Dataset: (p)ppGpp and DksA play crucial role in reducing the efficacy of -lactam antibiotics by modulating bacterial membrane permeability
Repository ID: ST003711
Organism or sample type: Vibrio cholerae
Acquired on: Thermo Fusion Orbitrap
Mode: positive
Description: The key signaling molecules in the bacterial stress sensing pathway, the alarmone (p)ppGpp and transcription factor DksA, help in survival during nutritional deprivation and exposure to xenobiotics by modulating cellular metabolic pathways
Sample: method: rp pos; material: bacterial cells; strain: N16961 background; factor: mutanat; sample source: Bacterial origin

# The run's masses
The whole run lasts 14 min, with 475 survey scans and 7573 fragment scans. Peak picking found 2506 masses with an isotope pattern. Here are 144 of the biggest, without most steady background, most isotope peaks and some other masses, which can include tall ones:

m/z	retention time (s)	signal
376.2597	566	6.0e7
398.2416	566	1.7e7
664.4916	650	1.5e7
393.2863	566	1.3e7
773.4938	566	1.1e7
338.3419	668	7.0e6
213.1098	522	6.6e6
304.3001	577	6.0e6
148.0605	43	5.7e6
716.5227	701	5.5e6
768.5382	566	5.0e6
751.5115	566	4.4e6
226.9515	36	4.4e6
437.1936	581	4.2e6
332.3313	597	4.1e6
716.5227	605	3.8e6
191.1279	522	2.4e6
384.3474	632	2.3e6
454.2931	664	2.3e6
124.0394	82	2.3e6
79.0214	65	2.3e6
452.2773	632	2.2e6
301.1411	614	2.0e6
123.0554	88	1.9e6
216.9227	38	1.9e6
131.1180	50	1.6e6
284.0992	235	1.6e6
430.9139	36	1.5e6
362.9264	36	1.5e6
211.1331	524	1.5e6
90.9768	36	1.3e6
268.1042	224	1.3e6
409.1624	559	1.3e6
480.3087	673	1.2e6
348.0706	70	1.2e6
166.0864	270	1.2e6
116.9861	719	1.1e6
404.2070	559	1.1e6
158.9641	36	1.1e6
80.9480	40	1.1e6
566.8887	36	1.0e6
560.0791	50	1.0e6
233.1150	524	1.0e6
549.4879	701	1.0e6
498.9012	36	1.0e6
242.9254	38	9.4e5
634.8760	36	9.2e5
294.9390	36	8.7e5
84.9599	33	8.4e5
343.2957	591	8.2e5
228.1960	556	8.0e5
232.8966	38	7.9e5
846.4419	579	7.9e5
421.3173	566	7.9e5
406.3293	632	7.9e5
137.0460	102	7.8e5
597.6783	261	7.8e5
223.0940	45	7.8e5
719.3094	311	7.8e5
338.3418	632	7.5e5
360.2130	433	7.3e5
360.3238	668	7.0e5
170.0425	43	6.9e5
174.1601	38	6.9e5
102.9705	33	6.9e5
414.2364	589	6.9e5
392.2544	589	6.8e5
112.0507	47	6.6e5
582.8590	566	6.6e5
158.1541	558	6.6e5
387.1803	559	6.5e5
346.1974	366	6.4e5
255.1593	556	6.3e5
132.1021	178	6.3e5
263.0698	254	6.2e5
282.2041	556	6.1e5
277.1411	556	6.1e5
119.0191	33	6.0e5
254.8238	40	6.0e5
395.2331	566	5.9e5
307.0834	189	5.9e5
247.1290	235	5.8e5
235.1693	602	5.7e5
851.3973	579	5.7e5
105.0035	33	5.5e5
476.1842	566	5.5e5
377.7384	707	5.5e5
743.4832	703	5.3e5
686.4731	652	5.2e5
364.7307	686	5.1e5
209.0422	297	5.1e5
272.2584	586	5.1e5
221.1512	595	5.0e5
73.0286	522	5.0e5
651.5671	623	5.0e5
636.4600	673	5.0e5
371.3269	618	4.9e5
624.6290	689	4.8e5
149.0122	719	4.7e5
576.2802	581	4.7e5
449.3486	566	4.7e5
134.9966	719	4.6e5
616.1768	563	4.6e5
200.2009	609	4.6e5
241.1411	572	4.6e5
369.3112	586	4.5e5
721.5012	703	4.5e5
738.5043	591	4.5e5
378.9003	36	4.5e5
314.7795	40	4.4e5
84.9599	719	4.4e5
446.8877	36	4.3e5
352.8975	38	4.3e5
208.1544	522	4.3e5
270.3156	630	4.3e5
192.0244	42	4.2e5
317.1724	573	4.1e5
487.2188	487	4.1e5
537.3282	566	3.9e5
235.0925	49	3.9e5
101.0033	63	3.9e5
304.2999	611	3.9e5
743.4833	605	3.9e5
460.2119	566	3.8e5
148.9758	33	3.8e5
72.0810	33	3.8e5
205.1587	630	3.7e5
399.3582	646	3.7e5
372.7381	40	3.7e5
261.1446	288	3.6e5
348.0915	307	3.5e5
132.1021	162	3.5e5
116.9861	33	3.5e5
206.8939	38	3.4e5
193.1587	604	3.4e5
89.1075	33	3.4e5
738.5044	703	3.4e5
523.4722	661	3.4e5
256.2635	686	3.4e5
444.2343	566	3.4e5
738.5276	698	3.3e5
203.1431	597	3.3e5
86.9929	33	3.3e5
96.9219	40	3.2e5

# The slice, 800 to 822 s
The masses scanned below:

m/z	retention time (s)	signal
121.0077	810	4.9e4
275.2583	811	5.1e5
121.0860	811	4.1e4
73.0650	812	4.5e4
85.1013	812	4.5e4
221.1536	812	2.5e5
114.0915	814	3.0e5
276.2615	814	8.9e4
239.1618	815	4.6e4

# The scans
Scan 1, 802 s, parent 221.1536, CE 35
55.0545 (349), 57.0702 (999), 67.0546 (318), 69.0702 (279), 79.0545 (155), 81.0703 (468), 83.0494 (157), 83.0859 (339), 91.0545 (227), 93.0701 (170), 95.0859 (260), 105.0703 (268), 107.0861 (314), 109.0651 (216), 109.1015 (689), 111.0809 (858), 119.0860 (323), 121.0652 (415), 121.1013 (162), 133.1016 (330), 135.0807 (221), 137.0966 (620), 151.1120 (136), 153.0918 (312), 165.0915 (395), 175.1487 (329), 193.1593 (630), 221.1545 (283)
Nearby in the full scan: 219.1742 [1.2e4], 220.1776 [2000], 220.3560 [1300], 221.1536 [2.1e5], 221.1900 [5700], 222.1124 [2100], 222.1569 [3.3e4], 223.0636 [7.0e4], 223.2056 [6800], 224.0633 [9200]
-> The ion is C14H21O2+. (p = 1.00).
Annotated peaks: 55.0545 C4H7+; 57.0702 C4H9+; 67.0546 C5H7+; 69.0702 C5H9+; 79.0545 C6H7+; 81.0703 C6H9+; 83.0494 C5H7O+; 83.0859 C6H11+; 91.0545 C7H7+; 93.0701 C7H9+; 95.0859 C7H11+; 105.0703 C8H9+; 107.0861 C8H11+; 109.0651 C7H9O+; 109.1015 C8H13+; 111.0809 C7H11O+; 119.0860 C9H11+; 121.0652 C8H9O+; 121.1013 C9H13+; 133.1016 C10H13+ loss of C4H8O2; 135.0807 C9H11O+ loss of C5H10O; 137.0966 C9H13O+ loss of C5H8O; 151.1120 C10H15O+ loss of C4H6O; 153.0918 C9H13O2+ loss of C5H8; 165.0915 C10H13O2+ loss of C4H8; 175.1487 C13H19+ loss of CH2O2; 193.1593 C13H21O+ loss of CO; 221.1545 precursor

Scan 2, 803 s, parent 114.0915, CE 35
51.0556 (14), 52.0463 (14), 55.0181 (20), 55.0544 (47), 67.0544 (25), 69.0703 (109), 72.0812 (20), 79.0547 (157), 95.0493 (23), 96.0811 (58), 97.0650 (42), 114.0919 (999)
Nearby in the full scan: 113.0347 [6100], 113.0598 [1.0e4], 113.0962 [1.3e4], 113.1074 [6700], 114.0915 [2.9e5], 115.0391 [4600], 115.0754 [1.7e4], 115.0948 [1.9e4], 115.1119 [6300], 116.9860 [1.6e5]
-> The ion is C6H12NO+. (p = 1.00).
Annotated peaks: 55.0181 C3H3O+ loss of C3H9N; 55.0544 C4H7+ loss of C2H5NO; 67.0544 C5H7+ loss of CH5NO; 69.0703 C5H9+ loss of CH3NO; 72.0812 C4H10N+ loss of C2H2O; 79.0547 C6H7+ loss of H2O + NH3; 96.0811 C6H10N+ loss of H2O; 97.0650 C6H9O+ loss of NH3; 114.0919 precursor

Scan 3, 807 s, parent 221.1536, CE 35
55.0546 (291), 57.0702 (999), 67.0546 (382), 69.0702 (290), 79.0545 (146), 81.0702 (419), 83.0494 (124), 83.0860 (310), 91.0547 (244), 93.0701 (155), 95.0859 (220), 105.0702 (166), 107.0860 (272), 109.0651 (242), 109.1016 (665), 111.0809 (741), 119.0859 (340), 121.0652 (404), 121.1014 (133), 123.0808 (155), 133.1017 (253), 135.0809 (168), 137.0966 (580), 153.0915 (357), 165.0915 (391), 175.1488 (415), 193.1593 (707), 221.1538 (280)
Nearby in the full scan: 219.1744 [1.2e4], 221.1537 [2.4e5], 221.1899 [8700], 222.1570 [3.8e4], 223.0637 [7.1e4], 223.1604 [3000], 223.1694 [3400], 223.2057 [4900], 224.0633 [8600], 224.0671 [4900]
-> The ion is C14H21O2+. (p = 1.00).
Annotated peaks: 55.0546 C4H7+; 57.0702 C4H9+; 67.0546 C5H7+; 69.0702 C5H9+; 79.0545 C6H7+; 81.0702 C6H9+; 83.0494 C5H7O+; 83.0860 C6H11+; 91.0547 C7H7+; 93.0701 C7H9+; 95.0859 C7H11+; 105.0702 C8H9+; 107.0860 C8H11+; 109.0651 C7H9O+; 109.1016 C8H13+; 111.0809 C7H11O+; 119.0859 C9H11+; 121.0652 C8H9O+; 121.1014 C9H13+; 123.0808 C8H11O+ loss of C6H10O; 133.1017 C10H13+ loss of C4H8O2; 135.0809 C9H11O+ loss of C5H10O; 137.0966 C9H13O+ loss of C5H8O; 153.0915 C9H13O2+ loss of C5H8; 165.0915 C10H13O2+ loss of C4H8; 175.1488 C13H19+ loss of CH2O2; 193.1593 C13H21O+ loss of CO; 221.1538 precursor

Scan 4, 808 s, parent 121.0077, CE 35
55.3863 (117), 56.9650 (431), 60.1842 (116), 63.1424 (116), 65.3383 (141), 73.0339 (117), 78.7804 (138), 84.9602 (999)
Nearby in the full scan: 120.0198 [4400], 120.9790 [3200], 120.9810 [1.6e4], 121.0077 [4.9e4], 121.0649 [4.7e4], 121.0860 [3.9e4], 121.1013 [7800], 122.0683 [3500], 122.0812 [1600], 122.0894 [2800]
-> Probably not a sample metabolite as such: calcium adduct ion, CaC4H5N2+. This scan alone may not settle the call. (p = 0.90) The spectrum may be mixed.

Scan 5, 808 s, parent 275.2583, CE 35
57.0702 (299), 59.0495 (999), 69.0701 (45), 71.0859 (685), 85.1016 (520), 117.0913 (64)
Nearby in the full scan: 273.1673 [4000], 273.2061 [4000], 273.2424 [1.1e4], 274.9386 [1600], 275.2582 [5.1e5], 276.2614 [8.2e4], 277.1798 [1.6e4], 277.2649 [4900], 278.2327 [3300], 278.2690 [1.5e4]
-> C16H35O3+; most likely C16H34O3 as [M+H]+. No structure assigned. (p = 0.99).
Ranked candidates for C16H34O3 [M+H]+: 1-(1-decoxypropan-2-yloxy)propan-2-ol, CCCCCCCCCCOCC(C)OCC(C)O 0.11; CC(C)CCCC(C)CCOCC(C)OCC(C)O (in silico) 0.08; none of these 0.81
Annotated peaks: 57.0702 C4H9+; 59.0495 C3H7O+; 69.0701 C5H9+; 71.0859 C5H11+; 85.1016 C6H13+; 117.0913 C6H13O2+

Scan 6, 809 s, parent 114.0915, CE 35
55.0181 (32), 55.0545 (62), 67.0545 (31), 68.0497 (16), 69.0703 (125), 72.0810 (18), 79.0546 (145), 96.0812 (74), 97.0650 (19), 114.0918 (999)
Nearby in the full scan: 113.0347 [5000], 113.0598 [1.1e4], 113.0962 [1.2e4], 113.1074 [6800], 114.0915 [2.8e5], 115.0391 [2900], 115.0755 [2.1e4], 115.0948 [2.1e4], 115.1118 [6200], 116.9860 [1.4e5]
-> The ion is C6H12NO+. (p = 1.00).
Annotated peaks: 55.0181 C3H3O+ loss of C3H9N; 55.0545 C4H7+ loss of C2H5NO; 67.0545 C5H7+ loss of CH5NO; 68.0497 C4H6N+ loss of C2H6O; 69.0703 C5H9+ loss of CH3NO; 72.0810 C4H10N+ loss of C2H2O; 79.0546 C6H7+ loss of H2O + NH3; 96.0812 C6H10N+ loss of H2O; 97.0650 C6H9O+ loss of NH3; 114.0918 precursor

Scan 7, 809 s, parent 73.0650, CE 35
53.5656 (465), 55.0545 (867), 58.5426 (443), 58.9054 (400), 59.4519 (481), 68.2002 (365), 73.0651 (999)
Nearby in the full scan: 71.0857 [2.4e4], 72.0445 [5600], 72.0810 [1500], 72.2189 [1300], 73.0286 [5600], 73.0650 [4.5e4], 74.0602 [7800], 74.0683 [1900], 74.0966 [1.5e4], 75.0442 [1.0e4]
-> The ion is C4H9O+. This scan alone may not settle the call. Some main peaks are unassigned, so the spectrum may be mixed.

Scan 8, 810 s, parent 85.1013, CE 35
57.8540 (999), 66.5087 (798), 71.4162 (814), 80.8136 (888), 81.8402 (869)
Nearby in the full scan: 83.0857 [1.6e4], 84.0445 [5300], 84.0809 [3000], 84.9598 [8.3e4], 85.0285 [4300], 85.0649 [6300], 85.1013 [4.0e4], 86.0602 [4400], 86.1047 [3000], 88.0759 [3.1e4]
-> Best ion formula, uncertain: C6H13+. This scan alone may not settle the call. Some main peaks are unassigned, so the spectrum may be mixed. The spectrum may be mixed.

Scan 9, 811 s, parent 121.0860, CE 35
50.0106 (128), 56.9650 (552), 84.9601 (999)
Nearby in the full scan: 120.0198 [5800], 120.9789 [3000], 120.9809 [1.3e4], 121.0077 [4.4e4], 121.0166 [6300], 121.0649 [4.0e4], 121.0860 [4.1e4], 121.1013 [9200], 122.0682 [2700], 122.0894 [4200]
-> Best ion formula, uncertain: C5H13O3+. Some main peaks are unassigned, so the spectrum may be mixed. The spectrum may be mixed.

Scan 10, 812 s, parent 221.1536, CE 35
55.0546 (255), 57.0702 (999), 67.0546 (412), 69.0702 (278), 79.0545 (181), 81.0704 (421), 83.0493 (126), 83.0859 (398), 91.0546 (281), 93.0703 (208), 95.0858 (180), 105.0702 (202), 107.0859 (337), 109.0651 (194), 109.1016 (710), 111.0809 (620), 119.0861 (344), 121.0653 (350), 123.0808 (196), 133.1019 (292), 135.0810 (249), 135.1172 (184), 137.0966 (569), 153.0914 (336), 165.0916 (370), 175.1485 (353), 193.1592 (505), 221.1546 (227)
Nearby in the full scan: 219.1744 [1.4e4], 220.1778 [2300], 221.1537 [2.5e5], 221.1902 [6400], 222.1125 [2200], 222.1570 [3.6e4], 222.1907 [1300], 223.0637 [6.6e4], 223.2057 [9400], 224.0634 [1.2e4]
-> The ion is C14H21O2+. (p = 1.00).
Annotated peaks: 55.0546 C4H7+; 57.0702 C4H9+; 67.0546 C5H7+; 69.0702 C5H9+; 79.0545 C6H7+; 81.0704 C6H9+; 83.0493 C5H7O+; 83.0859 C6H11+; 91.0546 C7H7+; 93.0703 C7H9+; 95.0858 C7H11+; 105.0702 C8H9+; 107.0859 C8H11+; 109.0651 C7H9O+; 109.1016 C8H13+; 111.0809 C7H11O+; 119.0861 C9H11+; 121.0653 C8H9O+; 123.0808 C8H11O+ loss of C6H10O; 133.1019 C10H13+ loss of C4H8O2; 135.0810 C9H11O+ loss of C5H10O; 135.1172 C10H15+ loss of C4H6O2; 137.0966 C9H13O+ loss of C5H8O; 153.0914 C9H13O2+ loss of C5H8; 165.0916 C10H13O2+ loss of C4H8; 175.1485 C13H19+ loss of CH2O2; 193.1592 C13H21O+ loss of CO; 221.1546 precursor

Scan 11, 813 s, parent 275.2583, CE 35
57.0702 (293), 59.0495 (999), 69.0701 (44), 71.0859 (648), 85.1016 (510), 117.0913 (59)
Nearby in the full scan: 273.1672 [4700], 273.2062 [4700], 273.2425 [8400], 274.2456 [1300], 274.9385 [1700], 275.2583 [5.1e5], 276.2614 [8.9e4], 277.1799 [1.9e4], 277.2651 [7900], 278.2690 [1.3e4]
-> C16H35O3+; most likely C16H34O3 as [M+H]+. No structure assigned. (p = 0.99).
Ranked candidates for C16H34O3 [M+H]+: 1-(1-decoxypropan-2-yloxy)propan-2-ol, CCCCCCCCCCOCC(C)OCC(C)O 0.11; CC(C)CCCC(C)CCOCC(C)OCC(C)O (in silico) 0.08; none of these 0.81
Annotated peaks: 57.0702 C4H9+; 59.0495 C3H7O+; 69.0701 C5H9+; 71.0859 C5H11+; 85.1016 C6H13+; 117.0913 C6H13O2+

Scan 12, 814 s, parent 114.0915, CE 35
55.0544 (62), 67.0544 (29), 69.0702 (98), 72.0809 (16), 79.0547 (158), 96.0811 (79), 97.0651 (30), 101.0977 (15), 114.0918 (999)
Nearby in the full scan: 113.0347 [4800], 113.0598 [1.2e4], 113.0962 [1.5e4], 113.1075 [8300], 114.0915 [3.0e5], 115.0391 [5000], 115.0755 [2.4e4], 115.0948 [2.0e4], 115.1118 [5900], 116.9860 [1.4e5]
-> The ion is C6H12NO+. (p = 1.00).
Annotated peaks: 55.0544 C4H7+ loss of C2H5NO; 67.0544 C5H7+ loss of CH5NO; 69.0702 C5H9+ loss of CH3NO; 72.0809 C4H10N+ loss of C2H2O; 79.0547 C6H7+ loss of H2O + NH3; 96.0811 C6H10N+ loss of H2O; 97.0651 C6H9O+ loss of NH3; 114.0918 precursor

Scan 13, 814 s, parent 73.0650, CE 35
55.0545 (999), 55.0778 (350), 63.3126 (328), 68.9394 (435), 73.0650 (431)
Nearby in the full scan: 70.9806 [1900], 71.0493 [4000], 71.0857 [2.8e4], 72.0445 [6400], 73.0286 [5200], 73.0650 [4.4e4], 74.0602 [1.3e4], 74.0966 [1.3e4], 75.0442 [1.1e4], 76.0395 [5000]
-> C4H9O+; most likely C4H8O as [M+H]+. No structure assigned.

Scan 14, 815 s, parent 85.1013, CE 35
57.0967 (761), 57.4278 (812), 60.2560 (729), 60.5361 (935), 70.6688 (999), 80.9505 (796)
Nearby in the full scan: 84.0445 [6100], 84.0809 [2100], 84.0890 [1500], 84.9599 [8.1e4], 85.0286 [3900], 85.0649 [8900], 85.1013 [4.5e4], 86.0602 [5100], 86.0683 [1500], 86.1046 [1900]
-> Best ion formula, uncertain: C6H13+. This scan alone may not settle the call. Some main peaks are unassigned, so the spectrum may be mixed. The spectrum may be mixed.

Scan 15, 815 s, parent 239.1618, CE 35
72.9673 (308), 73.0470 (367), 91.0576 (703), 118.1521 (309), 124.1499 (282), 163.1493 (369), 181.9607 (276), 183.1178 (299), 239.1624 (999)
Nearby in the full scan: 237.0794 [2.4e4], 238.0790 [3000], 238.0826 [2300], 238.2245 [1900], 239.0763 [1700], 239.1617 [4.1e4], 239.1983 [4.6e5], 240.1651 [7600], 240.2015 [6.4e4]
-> Likely siloxane background ion. This scan alone may not settle the call. (p = 0.93) The spectrum may be mixed.

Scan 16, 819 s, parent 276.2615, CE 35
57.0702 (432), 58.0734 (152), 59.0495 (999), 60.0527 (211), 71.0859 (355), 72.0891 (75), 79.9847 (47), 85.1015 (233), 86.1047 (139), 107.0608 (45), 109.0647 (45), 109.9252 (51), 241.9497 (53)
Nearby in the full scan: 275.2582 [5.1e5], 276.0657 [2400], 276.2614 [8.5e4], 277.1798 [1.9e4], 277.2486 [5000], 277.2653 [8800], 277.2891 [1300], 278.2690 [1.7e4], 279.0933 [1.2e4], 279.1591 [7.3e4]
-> C16H35O3+; most likely C16H34O3 as [M+H]+. No structure assigned. The selected precursor is its M+1 isotope peak. (p = 0.92)

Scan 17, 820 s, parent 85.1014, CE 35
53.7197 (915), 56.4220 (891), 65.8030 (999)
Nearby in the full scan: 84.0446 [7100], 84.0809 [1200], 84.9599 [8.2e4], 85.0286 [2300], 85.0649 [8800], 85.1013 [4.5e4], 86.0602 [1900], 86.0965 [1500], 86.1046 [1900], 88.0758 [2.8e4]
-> The ion is C6H13+. This scan alone may not settle the call. Some main peaks are unassigned, so the spectrum may be mixed. The spectrum may be mixed.

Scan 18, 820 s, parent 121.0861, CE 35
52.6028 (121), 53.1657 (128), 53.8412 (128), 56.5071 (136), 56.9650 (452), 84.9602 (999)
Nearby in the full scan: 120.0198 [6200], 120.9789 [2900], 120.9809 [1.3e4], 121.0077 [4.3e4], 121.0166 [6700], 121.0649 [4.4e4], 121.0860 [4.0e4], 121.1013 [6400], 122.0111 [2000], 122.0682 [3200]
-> Best ion formula, uncertain: C5H13O3+. Some main peaks are unassigned, so the spectrum may be mixed. The spectrum may be mixed.

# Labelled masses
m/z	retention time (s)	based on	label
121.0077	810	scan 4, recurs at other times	probably a calcium adduct ion (perhaps background, or a peak's tail)
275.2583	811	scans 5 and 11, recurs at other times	probably C16H34O3 [M+H]+ (perhaps background, or a peak's tail)
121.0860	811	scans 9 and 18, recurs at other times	tentatively C5H13O3+ (the spectrum may be mixed) (perhaps background, or a peak's tail)
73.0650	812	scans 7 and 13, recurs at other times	probably C4H8O [M+H]+ (perhaps background, or a peak's tail)
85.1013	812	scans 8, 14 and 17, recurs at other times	tentatively C6H13+ (the spectrum may be mixed) (perhaps background, or a peak's tail)
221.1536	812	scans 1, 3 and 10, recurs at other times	C14H21O2+ (perhaps background, or a peak's tail)
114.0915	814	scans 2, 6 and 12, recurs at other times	C6H12NO+ (perhaps background, or a peak's tail)
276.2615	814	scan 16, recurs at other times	perhaps an isotope peak of C16H35O3+ (perhaps background, or a peak's tail)
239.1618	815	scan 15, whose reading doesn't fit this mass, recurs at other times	no label (perhaps background, or a peak's tail)